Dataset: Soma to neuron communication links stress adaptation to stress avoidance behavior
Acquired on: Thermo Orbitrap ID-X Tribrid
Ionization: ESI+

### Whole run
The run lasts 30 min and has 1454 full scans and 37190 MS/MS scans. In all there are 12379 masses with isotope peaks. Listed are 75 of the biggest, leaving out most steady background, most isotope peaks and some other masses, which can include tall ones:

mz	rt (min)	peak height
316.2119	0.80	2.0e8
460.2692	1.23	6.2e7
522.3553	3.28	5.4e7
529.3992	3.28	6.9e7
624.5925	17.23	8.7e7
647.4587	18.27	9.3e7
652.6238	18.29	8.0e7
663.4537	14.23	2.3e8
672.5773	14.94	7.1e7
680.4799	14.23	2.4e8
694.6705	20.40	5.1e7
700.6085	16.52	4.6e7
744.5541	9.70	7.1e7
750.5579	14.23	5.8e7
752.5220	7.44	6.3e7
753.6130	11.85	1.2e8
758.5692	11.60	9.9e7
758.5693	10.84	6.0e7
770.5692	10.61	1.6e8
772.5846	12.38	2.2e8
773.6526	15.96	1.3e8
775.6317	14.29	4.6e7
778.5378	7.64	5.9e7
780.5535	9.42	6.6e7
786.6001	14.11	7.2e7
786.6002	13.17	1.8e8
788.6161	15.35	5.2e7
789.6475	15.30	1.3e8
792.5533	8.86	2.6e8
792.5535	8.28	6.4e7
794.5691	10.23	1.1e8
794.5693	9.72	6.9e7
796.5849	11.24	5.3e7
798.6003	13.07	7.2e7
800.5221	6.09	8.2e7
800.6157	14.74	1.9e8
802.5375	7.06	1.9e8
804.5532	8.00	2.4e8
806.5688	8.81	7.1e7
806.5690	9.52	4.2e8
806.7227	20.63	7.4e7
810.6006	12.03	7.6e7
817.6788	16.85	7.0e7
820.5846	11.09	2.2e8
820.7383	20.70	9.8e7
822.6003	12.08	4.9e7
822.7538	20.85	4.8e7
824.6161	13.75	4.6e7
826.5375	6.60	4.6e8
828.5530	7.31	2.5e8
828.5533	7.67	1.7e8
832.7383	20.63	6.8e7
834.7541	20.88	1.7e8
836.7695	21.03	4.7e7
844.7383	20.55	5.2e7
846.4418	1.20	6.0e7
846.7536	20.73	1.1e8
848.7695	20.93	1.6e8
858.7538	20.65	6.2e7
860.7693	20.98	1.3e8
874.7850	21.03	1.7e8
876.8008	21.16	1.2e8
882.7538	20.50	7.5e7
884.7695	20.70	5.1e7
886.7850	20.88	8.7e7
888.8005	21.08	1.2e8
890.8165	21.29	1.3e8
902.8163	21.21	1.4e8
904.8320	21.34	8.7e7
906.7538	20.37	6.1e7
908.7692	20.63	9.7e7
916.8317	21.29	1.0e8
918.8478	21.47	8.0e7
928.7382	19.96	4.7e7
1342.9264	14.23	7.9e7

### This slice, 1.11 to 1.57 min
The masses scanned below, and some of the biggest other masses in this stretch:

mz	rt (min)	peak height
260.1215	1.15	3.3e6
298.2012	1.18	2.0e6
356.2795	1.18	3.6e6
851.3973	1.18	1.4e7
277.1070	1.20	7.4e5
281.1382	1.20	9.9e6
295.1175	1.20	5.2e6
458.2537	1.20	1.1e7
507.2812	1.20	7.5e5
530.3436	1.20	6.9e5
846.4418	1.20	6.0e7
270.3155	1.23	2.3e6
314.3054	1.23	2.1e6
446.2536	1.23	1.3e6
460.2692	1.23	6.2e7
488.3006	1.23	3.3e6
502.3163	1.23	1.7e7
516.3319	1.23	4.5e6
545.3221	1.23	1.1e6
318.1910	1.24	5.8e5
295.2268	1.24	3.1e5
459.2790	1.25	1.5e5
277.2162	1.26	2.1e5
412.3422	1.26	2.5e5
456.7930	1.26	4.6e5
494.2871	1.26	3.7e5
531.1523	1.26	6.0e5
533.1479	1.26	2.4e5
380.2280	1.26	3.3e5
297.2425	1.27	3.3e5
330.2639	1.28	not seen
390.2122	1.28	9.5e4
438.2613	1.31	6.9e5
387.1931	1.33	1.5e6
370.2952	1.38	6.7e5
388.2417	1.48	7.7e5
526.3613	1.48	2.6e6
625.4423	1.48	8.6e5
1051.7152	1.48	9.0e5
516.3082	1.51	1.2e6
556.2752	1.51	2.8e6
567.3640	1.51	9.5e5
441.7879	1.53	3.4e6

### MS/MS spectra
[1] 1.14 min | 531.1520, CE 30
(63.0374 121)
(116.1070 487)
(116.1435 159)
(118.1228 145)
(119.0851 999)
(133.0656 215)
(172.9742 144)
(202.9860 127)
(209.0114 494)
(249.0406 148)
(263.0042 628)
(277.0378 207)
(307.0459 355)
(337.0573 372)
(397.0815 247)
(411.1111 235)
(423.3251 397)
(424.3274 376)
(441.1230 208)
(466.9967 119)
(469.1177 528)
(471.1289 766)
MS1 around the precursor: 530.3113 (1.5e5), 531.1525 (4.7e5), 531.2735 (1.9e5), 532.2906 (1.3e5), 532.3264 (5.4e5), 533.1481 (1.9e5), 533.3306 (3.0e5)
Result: Fragments with one fitting formula: 119.0851 C9H11+, 118.1228 C6H16NO+, 116.1435 C7H18N+, 116.1070 C6H14NO+.

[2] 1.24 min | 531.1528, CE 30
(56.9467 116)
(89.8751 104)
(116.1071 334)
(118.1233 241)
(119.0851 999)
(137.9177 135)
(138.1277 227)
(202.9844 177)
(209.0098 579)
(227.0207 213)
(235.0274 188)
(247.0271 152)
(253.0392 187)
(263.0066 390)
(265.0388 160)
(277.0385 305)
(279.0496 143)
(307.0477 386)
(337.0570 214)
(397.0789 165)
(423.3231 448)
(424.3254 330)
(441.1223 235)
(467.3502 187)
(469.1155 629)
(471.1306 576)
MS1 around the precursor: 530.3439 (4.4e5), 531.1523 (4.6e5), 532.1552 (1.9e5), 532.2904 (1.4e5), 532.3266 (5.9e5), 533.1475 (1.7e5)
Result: Losses from the precursor: C2H4O2 to 471.1306. Fragments with one fitting formula: 138.1277 C9H16N+, 119.0851 C9H11+, 116.1071 C6H14NO+.

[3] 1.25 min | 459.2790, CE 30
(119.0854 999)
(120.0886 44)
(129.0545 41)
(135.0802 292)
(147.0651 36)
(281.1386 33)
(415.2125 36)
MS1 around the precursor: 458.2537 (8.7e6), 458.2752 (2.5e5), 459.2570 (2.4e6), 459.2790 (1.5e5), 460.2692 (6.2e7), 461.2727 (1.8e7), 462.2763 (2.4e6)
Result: Fragments with one fitting formula: 135.0802 C9H11O+, 119.0854 C9H11+. The spectrum may be mixed.

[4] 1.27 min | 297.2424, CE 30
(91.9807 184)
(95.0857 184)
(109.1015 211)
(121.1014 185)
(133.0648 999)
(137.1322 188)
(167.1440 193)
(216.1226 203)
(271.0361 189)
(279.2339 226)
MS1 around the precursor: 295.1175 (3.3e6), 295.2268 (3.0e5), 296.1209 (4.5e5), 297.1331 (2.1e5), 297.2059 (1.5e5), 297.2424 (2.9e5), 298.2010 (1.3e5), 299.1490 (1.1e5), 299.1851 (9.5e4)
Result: A weak lead: FA 18:2;O, C18H32O3, [M+H]+. Estimated probability 0.59. The spectrum may be mixed.
Annotated peaks:
m/z 137.1322 C10H17+ (C8H16O3 lost)
m/z 133.0648 C9H9O+
m/z 121.1014 C9H13+ (C9H20O3 lost)
m/z 109.1015 C8H13+ (C10H20O3 lost)
m/z 95.0857 C7H11+

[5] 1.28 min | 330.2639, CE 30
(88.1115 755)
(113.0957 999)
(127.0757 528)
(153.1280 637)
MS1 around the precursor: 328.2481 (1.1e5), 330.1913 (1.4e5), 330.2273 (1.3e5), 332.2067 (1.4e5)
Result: Composition C18H36NO4+; not identified further. Estimated probability 0.97.
Annotated peaks:
m/z 153.1280 C10H17O+ (C8H19NO3 lost)
m/z 127.0757 C7H11O2+
m/z 113.0957 C7H13O+
m/z 88.1115 C5H14N+

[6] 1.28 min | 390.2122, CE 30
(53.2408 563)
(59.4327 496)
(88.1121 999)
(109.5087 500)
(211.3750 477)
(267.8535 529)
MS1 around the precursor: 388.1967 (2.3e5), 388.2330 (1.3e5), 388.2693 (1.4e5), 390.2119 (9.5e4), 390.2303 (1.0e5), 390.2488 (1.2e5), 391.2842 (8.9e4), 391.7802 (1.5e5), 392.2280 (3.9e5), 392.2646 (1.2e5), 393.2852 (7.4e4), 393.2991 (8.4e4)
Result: Best ion formula, uncertain: C18H32NO8+. A better scan would help confirm this. Much of the strong signal is not assigned to this ion. The spectrum may be mixed.

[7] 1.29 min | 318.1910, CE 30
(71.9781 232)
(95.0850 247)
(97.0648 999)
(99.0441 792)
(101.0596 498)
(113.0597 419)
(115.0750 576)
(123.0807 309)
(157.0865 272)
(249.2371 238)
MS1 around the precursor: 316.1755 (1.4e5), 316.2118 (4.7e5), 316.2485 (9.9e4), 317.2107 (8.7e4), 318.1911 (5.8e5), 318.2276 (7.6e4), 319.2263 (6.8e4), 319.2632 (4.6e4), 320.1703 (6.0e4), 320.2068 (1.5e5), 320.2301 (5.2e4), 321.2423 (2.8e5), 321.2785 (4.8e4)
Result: Best ion formula, uncertain: C15H28NO6+. Estimated probability 0.87.
Annotated peaks:
m/z 157.0865 C8H13O3+ (C7H15NO3 lost)
m/z 123.0807 C8H11O+ (C7H17NO5 lost)
m/z 115.0750 C6H11O2+
m/z 113.0597 C6H9O2+
m/z 101.0596 C5H9O2+
m/z 99.0441 C5H7O2+
m/z 97.0648 C6H9O+
m/z 95.0850 C7H11+

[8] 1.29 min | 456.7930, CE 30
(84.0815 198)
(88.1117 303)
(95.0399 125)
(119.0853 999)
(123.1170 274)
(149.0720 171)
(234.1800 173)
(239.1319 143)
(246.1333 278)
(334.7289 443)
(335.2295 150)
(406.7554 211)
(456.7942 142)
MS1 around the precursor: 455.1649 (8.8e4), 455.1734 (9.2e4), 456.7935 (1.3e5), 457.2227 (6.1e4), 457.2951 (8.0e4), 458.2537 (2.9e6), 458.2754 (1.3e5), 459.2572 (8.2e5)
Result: Fragments with one fitting formula: 123.1170 C9H15+, 119.0853 C9H11+, 88.1117 C5H14N+. The spectrum may be mixed.

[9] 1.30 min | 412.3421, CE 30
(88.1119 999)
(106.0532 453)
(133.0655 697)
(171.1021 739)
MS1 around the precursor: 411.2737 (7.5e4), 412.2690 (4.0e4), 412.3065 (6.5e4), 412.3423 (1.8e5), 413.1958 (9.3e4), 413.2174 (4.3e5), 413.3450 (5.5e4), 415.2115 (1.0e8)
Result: Best ion formula, uncertain: C24H46NO4+. Estimated probability 0.64.
Annotated peaks:
m/z 171.1021 C9H15O3+
m/z 133.0655 C9H9O+
m/z 88.1119 C5H14N+

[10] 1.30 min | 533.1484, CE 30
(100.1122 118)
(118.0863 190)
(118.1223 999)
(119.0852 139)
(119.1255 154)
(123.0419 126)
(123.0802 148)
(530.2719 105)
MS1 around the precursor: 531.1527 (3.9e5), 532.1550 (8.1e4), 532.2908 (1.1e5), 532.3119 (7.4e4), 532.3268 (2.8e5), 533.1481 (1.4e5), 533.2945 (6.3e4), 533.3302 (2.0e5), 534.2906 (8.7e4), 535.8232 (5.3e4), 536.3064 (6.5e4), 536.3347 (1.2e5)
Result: Fragments with one fitting formula: 123.0802 C8H11O+, 119.0852 C9H11+, 118.1223 C6H16NO+, 118.0863 C5H12NO2+, 100.1122 C6H14N+. The spectrum may be mixed.

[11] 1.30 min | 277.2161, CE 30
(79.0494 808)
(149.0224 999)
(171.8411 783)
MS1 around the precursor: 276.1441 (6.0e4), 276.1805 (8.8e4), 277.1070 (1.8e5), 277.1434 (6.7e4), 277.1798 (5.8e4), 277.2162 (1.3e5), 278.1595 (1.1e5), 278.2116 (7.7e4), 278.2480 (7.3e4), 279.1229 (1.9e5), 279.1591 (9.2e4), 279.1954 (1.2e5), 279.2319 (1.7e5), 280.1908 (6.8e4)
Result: Composition C18H29O2+; not identified further. This ion alone may not settle the call. Much of the strong signal is not assigned to this ion. The spectrum may be mixed.

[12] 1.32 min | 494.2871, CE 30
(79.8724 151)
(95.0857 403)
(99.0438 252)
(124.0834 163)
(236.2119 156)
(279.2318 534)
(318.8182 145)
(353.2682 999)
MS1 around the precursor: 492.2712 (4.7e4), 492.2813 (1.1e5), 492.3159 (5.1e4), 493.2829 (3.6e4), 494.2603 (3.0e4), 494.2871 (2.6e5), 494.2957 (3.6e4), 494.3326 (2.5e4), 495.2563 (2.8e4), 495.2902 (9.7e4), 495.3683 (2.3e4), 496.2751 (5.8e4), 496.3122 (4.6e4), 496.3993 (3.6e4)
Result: Best ion formula, uncertain: C23H45NO8P+. Estimated probability 0.87. Likely class: Glycerophospholipids. A better scan would help confirm this.
Annotated peaks:
m/z 353.2682 C21H37O4+ (C2H8NO4P lost)
m/z 279.2318 C18H31O2+
m/z 99.0438 C5H7O2+
m/z 95.0857 C7H11+

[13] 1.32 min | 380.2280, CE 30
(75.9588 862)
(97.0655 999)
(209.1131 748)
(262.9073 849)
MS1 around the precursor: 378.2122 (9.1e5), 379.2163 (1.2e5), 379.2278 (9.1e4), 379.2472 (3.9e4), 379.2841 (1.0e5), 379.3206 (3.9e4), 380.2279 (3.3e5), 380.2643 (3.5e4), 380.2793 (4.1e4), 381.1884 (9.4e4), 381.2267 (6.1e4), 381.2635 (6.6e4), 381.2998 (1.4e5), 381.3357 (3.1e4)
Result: Best ion formula, uncertain: C17H34NO8+. This ion alone may not settle the call. Much of the strong signal is not assigned to this ion.

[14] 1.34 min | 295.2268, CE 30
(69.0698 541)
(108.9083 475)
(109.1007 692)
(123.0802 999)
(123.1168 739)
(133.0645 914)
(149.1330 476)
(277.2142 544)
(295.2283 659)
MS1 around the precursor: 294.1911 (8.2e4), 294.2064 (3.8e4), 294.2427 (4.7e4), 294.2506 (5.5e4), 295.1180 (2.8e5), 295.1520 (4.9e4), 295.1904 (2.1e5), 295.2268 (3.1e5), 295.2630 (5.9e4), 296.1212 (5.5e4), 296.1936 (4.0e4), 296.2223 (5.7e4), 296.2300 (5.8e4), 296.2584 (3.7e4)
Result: Composition C18H31O3+; not identified further. Estimated probability 0.98.
Annotated peaks:
m/z 295.2283 C18H31O3+ (precursor)
m/z 149.1330 C11H17+ (C7H14O3 lost)
m/z 133.0645 C9H9O+
m/z 123.1168 C9H15+ (C9H16O3 lost)
m/z 123.0802 C8H11O+ (C10H20O2 lost)
m/z 109.1007 C8H13+ (C10H18O3 lost)
m/z 69.0698 C5H9+

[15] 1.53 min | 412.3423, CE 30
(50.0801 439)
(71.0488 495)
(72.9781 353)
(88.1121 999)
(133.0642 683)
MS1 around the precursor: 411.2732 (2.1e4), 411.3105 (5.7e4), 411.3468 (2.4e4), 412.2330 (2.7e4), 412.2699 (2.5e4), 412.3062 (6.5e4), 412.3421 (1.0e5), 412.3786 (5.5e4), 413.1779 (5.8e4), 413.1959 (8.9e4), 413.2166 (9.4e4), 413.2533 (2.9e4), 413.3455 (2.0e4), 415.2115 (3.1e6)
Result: Best ion formula, uncertain: C24H46NO4+. Estimated probability 0.85. The spectrum may be mixed.
Annotated peaks:
m/z 133.0642 C9H9O+
m/z 88.1121 C5H14N+
m/z 71.0488 C4H7O+

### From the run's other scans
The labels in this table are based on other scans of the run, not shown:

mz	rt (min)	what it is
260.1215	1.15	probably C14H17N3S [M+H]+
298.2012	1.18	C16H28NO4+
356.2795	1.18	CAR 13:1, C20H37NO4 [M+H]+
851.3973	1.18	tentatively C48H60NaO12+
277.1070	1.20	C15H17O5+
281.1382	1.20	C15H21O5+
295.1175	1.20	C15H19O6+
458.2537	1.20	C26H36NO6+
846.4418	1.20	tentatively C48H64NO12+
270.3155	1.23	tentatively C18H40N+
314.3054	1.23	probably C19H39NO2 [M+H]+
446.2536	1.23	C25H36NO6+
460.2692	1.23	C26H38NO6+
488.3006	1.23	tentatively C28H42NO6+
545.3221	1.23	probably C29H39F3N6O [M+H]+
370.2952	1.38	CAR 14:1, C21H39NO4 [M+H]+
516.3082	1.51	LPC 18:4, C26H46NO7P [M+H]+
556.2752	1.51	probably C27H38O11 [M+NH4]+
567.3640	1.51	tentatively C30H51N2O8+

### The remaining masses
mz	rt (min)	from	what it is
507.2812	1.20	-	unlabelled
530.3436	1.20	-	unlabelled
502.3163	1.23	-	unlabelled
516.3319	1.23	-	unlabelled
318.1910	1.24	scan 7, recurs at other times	tentatively C15H28NO6+ (perhaps background, or a peak's tail)
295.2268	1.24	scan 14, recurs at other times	C18H31O3+ (perhaps background, or a peak's tail)
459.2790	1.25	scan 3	unlabelled
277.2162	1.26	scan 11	probably C18H29O2+ (the spectrum may be mixed)
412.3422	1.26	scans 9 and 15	tentatively C24H46NO4+
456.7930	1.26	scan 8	unlabelled
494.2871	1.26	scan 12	tentatively C23H45NO8P+
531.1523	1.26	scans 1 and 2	unlabelled
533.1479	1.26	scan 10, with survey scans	probably an isotope peak of 531.1523
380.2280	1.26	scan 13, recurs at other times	tentatively C17H34NO8+ (the spectrum may be mixed) (perhaps background, or a peak's tail)
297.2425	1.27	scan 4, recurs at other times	tentatively FA 18:2;O, C18H32O3 [M+H]+ (the spectrum may be mixed) (perhaps background, or a peak's tail)
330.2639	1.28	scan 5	C18H36NO4+ (not in the survey scan, so doubtful)
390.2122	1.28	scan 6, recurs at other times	tentatively C18H32NO8+ (the spectrum may be mixed) (perhaps background, or a peak's tail)
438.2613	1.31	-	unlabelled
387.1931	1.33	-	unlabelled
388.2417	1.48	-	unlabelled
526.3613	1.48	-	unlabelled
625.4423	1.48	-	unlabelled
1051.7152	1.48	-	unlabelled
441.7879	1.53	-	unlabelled